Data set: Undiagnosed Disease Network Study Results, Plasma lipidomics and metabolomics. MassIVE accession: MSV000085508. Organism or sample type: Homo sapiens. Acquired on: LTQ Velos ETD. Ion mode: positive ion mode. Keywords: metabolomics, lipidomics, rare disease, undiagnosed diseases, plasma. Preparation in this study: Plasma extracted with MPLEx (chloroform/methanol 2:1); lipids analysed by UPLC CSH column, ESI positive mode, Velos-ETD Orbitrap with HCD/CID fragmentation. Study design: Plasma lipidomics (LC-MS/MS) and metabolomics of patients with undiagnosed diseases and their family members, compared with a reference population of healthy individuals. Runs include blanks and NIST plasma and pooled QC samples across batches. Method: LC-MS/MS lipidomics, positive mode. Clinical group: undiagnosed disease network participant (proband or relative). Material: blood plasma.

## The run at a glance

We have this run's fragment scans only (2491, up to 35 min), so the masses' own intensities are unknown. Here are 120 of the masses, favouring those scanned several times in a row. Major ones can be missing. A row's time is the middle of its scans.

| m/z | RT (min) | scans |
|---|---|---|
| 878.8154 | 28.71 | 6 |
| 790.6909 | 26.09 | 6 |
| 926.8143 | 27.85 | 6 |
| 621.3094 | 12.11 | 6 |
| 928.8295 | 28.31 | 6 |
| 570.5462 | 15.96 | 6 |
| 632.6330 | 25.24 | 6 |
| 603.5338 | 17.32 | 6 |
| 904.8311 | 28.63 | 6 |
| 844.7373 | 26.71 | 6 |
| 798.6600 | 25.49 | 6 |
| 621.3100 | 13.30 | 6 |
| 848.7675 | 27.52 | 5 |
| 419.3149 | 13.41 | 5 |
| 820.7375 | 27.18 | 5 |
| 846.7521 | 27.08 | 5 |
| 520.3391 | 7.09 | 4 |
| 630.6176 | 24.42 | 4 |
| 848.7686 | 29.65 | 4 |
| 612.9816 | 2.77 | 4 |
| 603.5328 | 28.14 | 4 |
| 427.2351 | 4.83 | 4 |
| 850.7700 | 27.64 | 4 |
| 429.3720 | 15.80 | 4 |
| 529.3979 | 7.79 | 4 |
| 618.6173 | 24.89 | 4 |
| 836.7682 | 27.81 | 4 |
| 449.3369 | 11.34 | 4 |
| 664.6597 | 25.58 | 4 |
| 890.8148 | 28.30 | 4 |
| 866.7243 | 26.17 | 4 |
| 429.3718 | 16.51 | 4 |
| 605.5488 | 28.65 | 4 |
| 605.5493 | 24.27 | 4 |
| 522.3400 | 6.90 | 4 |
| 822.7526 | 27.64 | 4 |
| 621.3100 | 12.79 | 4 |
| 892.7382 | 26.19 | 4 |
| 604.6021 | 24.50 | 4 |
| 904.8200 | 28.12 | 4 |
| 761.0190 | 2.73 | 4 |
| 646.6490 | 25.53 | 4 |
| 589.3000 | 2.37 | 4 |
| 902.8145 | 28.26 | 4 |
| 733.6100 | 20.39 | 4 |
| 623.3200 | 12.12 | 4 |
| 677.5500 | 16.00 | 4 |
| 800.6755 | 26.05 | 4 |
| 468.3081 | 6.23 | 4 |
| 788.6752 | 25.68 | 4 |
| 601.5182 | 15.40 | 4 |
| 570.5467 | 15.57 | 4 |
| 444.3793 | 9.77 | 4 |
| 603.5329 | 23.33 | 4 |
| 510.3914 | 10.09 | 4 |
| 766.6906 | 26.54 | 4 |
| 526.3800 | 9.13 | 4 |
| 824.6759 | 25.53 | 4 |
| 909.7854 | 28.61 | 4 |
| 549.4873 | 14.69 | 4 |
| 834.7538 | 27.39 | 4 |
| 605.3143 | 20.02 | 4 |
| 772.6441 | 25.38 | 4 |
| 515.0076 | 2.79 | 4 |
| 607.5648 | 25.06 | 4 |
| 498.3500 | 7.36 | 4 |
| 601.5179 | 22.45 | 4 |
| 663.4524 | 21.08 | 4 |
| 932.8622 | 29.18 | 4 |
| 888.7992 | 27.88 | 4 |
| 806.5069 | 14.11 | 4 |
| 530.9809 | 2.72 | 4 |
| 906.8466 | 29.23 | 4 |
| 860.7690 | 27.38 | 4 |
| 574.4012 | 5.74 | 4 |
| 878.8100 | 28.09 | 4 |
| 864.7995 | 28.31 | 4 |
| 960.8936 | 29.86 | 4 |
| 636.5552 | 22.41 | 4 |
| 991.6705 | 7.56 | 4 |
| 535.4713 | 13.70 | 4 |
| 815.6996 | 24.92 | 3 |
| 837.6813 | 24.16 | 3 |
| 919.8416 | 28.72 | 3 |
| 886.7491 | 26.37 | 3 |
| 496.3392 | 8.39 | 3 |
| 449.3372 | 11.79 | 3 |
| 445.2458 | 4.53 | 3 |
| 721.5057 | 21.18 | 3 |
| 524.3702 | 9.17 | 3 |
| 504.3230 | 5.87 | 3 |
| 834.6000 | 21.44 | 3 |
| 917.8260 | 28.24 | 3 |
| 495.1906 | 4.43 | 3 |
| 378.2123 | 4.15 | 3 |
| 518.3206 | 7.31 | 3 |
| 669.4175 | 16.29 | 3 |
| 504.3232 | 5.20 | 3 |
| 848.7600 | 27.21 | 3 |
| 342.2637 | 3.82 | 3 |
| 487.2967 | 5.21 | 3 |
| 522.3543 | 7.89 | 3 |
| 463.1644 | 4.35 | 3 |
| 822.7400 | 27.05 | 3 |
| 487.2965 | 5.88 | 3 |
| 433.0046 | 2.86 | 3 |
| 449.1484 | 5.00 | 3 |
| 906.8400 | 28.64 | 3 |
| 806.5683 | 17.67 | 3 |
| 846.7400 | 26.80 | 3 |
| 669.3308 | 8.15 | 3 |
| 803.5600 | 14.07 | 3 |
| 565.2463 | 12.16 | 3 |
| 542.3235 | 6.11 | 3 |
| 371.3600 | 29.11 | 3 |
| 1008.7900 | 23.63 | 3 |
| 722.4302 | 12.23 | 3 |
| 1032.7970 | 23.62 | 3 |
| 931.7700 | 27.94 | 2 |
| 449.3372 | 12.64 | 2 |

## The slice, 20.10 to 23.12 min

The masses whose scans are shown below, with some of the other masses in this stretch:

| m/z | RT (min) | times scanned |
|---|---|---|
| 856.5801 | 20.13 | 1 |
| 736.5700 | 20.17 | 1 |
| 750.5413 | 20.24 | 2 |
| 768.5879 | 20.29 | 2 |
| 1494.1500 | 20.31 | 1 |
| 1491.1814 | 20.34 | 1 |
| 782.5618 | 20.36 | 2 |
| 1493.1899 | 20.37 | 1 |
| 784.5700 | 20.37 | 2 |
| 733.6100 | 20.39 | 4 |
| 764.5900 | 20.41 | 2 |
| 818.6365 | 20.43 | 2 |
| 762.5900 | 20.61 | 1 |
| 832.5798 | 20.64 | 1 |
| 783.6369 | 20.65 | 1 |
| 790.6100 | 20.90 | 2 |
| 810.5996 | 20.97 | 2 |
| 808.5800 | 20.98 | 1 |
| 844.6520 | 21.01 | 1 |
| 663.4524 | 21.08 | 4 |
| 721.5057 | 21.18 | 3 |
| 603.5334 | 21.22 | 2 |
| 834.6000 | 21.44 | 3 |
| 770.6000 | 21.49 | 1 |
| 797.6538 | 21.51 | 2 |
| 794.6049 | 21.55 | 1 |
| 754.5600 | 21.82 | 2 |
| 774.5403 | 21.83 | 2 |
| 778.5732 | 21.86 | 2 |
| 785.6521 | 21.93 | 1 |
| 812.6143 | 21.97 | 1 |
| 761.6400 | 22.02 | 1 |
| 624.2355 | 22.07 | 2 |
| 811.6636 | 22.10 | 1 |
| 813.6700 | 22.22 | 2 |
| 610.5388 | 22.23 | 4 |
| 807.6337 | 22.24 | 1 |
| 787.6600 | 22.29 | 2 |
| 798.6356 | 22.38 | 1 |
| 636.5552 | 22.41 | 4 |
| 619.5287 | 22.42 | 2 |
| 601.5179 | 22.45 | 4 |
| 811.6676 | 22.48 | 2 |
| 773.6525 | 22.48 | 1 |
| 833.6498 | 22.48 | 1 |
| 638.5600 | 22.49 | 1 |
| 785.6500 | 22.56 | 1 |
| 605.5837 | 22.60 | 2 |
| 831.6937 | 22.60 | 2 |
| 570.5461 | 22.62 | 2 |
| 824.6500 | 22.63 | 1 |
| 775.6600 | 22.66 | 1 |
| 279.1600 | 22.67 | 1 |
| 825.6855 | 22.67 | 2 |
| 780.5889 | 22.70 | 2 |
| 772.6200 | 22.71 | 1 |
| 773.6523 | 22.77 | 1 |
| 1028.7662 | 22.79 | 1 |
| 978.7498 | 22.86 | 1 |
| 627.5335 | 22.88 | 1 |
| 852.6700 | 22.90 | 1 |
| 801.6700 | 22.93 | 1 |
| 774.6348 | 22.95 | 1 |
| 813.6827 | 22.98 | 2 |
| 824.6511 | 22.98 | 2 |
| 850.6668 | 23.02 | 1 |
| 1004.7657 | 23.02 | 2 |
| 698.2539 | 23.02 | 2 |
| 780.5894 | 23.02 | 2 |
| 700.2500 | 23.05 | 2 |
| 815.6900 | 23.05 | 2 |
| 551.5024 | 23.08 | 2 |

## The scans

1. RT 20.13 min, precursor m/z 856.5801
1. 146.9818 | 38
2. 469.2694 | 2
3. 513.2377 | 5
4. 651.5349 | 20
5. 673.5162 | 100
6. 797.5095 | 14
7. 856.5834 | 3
Tentatively the lipid PC 40:6 (C48H84NO8P, [M+Na]+).
Peak assignments:
- m/z 146.9818 C2H5NaO4P+
- m/z 513.2377 C27H39NaO6P+
- m/z 797.5095 C45H75NaO8P+
- m/z 856.5834 C48H84NNaO8P+ precursor

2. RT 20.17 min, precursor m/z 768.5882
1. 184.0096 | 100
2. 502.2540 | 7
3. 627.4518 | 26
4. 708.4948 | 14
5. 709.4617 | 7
Best ion formula, uncertain: C44H83NO7P+. This scan alone may not settle the call. Much of the strong signal is not assigned to this ion.

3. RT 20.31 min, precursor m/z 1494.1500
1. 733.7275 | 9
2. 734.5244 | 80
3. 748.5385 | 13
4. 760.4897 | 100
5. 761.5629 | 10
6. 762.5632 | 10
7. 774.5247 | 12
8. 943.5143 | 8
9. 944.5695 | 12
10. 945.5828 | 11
Best ion formula, uncertain: C80H164N2NaO16P2+. This ion alone may not settle the call. Much of the strong signal is not assigned to this ion.

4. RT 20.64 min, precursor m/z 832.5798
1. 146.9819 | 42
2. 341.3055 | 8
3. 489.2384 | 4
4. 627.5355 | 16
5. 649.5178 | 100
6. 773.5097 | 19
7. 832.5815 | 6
Tentatively the lipid PC 38:4 (C46H84NO8P, [M+Na]+).
Peak assignments:
- m/z 146.9819 C2H5NaO4P+
- m/z 341.3055 C21H41O3+
- m/z 489.2384 C25H39NaO6P+
- m/z 627.5355 C41H71O4+
- m/z 773.5097 C43H75NaO8P+
- m/z 832.5815 C46H84NNaO8P+ precursor

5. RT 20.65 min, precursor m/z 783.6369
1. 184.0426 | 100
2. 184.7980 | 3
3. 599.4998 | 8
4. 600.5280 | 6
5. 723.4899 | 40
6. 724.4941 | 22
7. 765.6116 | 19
Best ion formula, uncertain: C45H88N2O6P+. This scan alone may not settle the call.

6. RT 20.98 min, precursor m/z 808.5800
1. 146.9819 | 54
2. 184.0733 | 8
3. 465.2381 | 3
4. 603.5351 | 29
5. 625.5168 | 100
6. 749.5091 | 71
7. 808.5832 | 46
Best ion formula, uncertain: C44H84NNaO8P+.
Peak assignments:
- m/z 146.9819 C2H5NaO4P+
- m/z 603.5351 C39H71O4+
- m/z 749.5091 C41H75NaO8P+
- m/z 808.5832 C44H84NNaO8P+ precursor

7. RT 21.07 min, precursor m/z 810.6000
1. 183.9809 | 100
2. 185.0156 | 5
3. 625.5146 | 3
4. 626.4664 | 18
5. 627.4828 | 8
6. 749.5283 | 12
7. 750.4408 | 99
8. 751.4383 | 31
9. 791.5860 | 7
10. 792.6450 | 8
The ion is C46H85NO8P+. This scan alone may not settle the call.

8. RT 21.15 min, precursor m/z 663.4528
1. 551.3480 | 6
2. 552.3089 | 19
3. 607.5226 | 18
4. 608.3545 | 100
The ion is C42H64O4P+. This scan alone may not settle the call. Much of the strong signal is not assigned to this ion.

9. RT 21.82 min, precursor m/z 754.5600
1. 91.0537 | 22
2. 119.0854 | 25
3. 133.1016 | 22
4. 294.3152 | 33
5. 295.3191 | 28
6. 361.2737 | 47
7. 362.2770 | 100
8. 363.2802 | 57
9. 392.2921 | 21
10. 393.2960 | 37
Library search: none. Formula: undetermined. Fragments with one fitting formula: 133.1016 C10H13+, 119.0854 C9H11+, 91.0537 C7H7+.

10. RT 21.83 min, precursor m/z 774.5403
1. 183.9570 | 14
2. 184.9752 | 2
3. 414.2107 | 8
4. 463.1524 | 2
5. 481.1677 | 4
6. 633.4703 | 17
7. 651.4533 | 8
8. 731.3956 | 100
Best ion formula, uncertain: C43H78NNaO7P+. This scan alone may not settle the call. Much of the strong signal is not assigned to this ion.

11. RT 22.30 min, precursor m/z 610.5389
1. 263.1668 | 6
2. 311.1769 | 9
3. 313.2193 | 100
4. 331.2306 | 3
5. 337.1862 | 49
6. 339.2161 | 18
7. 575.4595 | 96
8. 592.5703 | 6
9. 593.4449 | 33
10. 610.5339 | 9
The ion is C37H72NO5+. This scan alone may not settle the call. Much of the strong signal is not assigned to this ion.

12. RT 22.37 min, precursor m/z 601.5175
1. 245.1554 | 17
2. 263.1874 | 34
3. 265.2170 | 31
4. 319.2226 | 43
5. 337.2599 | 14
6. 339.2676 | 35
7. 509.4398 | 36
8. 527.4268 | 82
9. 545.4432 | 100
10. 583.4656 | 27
Best ion formula, uncertain: C39H69O4+. This scan alone may not settle the call. Much of the strong signal is not assigned to this ion.

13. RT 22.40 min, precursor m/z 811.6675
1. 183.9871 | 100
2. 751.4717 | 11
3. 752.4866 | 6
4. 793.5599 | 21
Best ion formula, uncertain: C47H92N2O6P+. This scan alone may not settle the call.

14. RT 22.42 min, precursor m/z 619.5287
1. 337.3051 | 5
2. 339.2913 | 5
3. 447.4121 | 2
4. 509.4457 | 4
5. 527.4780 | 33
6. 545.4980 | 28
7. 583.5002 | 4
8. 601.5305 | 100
Best ion formula, uncertain: C39H71O5+. This scan alone may not settle the call. Much of the strong signal is not assigned to this ion.

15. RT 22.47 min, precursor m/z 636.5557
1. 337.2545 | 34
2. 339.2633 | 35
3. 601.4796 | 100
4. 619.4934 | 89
The ion is C39H74NO5+. This scan alone may not settle the call. Much of the strong signal is not assigned to this ion.

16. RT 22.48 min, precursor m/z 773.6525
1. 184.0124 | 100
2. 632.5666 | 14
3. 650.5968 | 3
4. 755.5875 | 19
Lipid PE-Cer 42:1;O2 (C44H89N2O6P, [M+H]+); chains and positions are not fixed. This scan alone may not settle the call.

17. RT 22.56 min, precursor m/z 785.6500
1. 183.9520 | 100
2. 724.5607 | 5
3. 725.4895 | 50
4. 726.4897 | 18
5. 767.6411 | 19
Best ion formula, uncertain: C45H90N2O6P+. Much of the strong signal is not assigned to this ion.

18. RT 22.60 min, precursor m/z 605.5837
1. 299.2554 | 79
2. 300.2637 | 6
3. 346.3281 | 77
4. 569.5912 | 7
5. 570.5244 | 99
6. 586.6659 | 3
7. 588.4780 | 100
Reads as inorganic or metal-containing ion. This scan alone may not settle the call.

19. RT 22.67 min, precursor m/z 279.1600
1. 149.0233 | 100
Ion C16H23O4+, likely [M+H]+ of C16H22O4; structure open. This scan alone may not settle the call.
Structure candidates for C16H22O4 [M+H]+, most likely first:
- Dibutyl phthalate, CCCCOC(=O)c1ccccc1C(=O)OCCCC (24%)
- Diisobutyl phthalate, CC(C)COC(=O)c1ccccc1C(=O)OCC(C)C (6%)
- Octyl hydrogen phthalate, CCCCCCCCOC(=O)c1ccccc1C(=O)O (5%)
- not listed (65%)
Peak assignments:
- m/z 149.0233 C8H5O3+

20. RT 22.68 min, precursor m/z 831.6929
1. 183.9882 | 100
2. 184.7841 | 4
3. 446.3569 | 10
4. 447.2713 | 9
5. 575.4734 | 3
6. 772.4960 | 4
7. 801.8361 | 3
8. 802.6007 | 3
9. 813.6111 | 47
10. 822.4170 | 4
Best ion formula, uncertain: C47H96N2O7P+. This scan alone may not settle the call.

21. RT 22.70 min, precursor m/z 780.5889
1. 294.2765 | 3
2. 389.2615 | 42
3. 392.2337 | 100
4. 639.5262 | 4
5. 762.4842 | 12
Best ion formula, uncertain: C45H83NO7P+. This scan alone may not settle the call.
Peak assignments:
- m/z 392.2337 C22H35NO3P+

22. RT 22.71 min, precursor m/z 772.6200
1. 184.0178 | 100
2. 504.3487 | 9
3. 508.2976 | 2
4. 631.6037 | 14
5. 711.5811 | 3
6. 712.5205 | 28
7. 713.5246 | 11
Best ion formula, uncertain: C44H87NO7P+. This scan alone may not settle the call. Much of the strong signal is not assigned to this ion.

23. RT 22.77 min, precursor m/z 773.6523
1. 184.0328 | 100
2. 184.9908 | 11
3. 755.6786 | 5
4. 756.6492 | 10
Best ion formula, uncertain: C44H90N2O6P+. This scan alone may not settle the call.

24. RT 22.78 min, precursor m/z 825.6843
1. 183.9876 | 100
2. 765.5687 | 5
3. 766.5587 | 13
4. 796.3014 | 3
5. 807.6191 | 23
Best ion formula, uncertain: C48H94N2O6P+. This scan alone may not settle the call.

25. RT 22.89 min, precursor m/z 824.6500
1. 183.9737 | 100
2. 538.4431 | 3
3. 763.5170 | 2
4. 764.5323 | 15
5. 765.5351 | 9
The ion is C48H91NO7P+. This scan alone may not settle the call. Much of the strong signal is not assigned to this ion.

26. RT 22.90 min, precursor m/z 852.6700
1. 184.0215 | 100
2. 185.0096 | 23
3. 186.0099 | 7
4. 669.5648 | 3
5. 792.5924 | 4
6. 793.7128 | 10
Best ion formula, uncertain: C50H93NO7P+. What was isolated is the M+2 isotope of that ion.

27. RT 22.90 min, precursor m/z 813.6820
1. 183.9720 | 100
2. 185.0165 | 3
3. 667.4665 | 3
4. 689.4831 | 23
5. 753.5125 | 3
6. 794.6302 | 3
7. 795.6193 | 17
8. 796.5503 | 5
Best ion formula, uncertain: C47H94N2O6P+. This scan alone may not settle the call. Much of the strong signal is not assigned to this ion.

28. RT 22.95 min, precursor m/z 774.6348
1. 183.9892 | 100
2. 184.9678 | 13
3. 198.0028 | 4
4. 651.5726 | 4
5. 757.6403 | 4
Best ion formula, uncertain: C44H89NO7P+. This scan alone may not settle the call.

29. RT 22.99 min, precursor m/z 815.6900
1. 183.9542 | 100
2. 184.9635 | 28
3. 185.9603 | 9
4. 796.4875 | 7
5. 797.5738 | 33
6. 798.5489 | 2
Best ion formula, uncertain: C47H94N2O6P+. What was isolated is the M+2 isotope of that ion.

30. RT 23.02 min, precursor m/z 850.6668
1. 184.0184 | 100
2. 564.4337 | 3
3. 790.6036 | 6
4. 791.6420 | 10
Best ion formula, uncertain: C50H93NO7P+. This scan alone may not settle the call. Much of the strong signal is not assigned to this ion.

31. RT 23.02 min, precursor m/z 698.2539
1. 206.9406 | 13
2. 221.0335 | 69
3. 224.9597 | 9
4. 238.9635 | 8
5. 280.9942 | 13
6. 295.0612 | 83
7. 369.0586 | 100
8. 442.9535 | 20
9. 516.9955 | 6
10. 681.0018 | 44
Reads as siloxane background ion. This scan alone may not settle the call.

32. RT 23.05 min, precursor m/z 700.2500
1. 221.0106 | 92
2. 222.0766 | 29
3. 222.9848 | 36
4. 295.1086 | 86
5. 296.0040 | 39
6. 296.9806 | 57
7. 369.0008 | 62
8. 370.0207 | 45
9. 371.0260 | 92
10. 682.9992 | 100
Reads as siloxane background ion. This scan alone may not settle the call.

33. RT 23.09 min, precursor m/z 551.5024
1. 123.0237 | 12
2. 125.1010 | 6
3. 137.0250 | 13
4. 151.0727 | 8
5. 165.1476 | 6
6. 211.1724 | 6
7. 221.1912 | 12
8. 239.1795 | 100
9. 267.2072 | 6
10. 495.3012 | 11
Best ion formula, uncertain: C35H67O4+.
Peak assignments:
- m/z 239.1795 C18H23+

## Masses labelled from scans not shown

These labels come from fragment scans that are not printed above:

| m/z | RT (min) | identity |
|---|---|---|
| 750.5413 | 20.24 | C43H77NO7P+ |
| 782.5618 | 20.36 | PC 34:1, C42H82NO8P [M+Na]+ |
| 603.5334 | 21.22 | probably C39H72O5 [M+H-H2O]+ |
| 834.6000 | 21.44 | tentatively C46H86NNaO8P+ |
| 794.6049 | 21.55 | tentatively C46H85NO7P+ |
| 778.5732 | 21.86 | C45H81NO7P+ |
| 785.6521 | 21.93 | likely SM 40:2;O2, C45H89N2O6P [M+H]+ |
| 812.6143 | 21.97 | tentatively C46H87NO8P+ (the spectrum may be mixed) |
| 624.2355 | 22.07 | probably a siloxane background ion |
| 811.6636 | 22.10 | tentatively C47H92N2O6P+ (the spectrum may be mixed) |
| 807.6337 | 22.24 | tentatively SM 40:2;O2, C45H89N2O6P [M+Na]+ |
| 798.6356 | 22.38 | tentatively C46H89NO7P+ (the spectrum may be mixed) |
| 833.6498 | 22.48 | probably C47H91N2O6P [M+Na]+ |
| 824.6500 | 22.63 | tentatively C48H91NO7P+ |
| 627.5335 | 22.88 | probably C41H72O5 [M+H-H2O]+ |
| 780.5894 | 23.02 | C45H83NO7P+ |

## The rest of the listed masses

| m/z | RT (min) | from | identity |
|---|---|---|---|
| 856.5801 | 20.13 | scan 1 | tentatively PC 40:6, C48H84NO8P [M+Na]+ |
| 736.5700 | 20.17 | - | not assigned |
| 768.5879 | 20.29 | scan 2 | tentatively C44H83NO7P+ (the spectrum may be mixed) |
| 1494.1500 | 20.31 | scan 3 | tentatively C80H164N2NaO16P2+ (the spectrum may be mixed) |
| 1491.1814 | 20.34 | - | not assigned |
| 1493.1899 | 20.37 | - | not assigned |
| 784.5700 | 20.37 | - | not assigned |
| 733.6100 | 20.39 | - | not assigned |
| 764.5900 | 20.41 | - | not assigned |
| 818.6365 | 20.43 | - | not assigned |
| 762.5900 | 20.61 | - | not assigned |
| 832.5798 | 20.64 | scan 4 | tentatively PC 38:4, C46H84NO8P [M+Na]+ |
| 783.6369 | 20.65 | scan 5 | tentatively C45H88N2O6P+ |
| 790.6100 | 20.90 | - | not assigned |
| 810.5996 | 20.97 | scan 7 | probably C46H85NO8P+ |
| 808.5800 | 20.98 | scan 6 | tentatively C44H84NNaO8P+ |
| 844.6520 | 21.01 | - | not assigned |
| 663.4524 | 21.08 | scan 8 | probably C42H64O4P+ (the spectrum may be mixed) |
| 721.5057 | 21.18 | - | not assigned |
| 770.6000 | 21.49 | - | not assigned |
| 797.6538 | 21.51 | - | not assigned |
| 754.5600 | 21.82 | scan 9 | not assigned |
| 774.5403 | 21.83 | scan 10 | tentatively C43H78NNaO7P+ (the spectrum may be mixed) |
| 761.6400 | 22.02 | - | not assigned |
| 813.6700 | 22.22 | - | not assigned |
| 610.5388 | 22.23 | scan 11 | probably C37H72NO5+ (the spectrum may be mixed) |
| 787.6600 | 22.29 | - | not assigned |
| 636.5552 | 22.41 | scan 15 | probably C39H74NO5+ (the spectrum may be mixed) |
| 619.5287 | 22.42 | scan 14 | tentatively C39H71O5+ (the spectrum may be mixed) |
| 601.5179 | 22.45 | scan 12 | tentatively C39H69O4+ (the spectrum may be mixed) |
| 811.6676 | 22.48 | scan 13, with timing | probably [M+H]+ of the molecule that gives 833.6498 (C47H91N2O6P) |
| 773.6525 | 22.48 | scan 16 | likely PE-Cer 42:1;O2, C44H89N2O6P [M+H]+ |
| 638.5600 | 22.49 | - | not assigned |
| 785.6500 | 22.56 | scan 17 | tentatively C45H90N2O6P+ (the spectrum may be mixed) |
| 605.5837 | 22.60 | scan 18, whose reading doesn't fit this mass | not assigned |
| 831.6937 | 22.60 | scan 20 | tentatively C47H96N2O7P+ |
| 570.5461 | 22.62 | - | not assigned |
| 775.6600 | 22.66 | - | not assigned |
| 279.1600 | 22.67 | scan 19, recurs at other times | probably C16H22O4 [M+H]+ (perhaps background, or a peak's tail) |
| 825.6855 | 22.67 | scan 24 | tentatively C48H94N2O6P+ |
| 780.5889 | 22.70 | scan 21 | tentatively C45H83NO7P+ |
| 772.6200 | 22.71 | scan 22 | tentatively C44H87NO7P+ (the spectrum may be mixed) |
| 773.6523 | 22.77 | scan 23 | tentatively C44H90N2O6P+ |
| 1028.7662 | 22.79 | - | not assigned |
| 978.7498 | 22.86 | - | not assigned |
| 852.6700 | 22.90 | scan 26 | perhaps an isotope peak of C50H93NO7P+ |
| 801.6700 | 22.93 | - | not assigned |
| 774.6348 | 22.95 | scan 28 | tentatively C44H89NO7P+ |
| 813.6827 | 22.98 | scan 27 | tentatively C47H94N2O6P+ (the spectrum may be mixed) |
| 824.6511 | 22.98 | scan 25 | probably C48H91NO7P+ (the spectrum may be mixed) |
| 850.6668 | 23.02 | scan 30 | tentatively C50H93NO7P+ (the spectrum may be mixed) |
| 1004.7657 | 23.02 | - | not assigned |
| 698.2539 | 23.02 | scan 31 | probably a siloxane background ion |
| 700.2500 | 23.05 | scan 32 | probably a siloxane background ion |
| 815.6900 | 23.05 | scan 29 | perhaps an isotope peak of C47H94N2O6P+ |
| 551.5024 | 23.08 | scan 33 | tentatively C35H67O4+ |

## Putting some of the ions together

- At 22.48 min, 2 masses probably come from one molecule, C47H91N2O6P: 833.6498 [M+Na]+ and 811.6676 [M+H]+.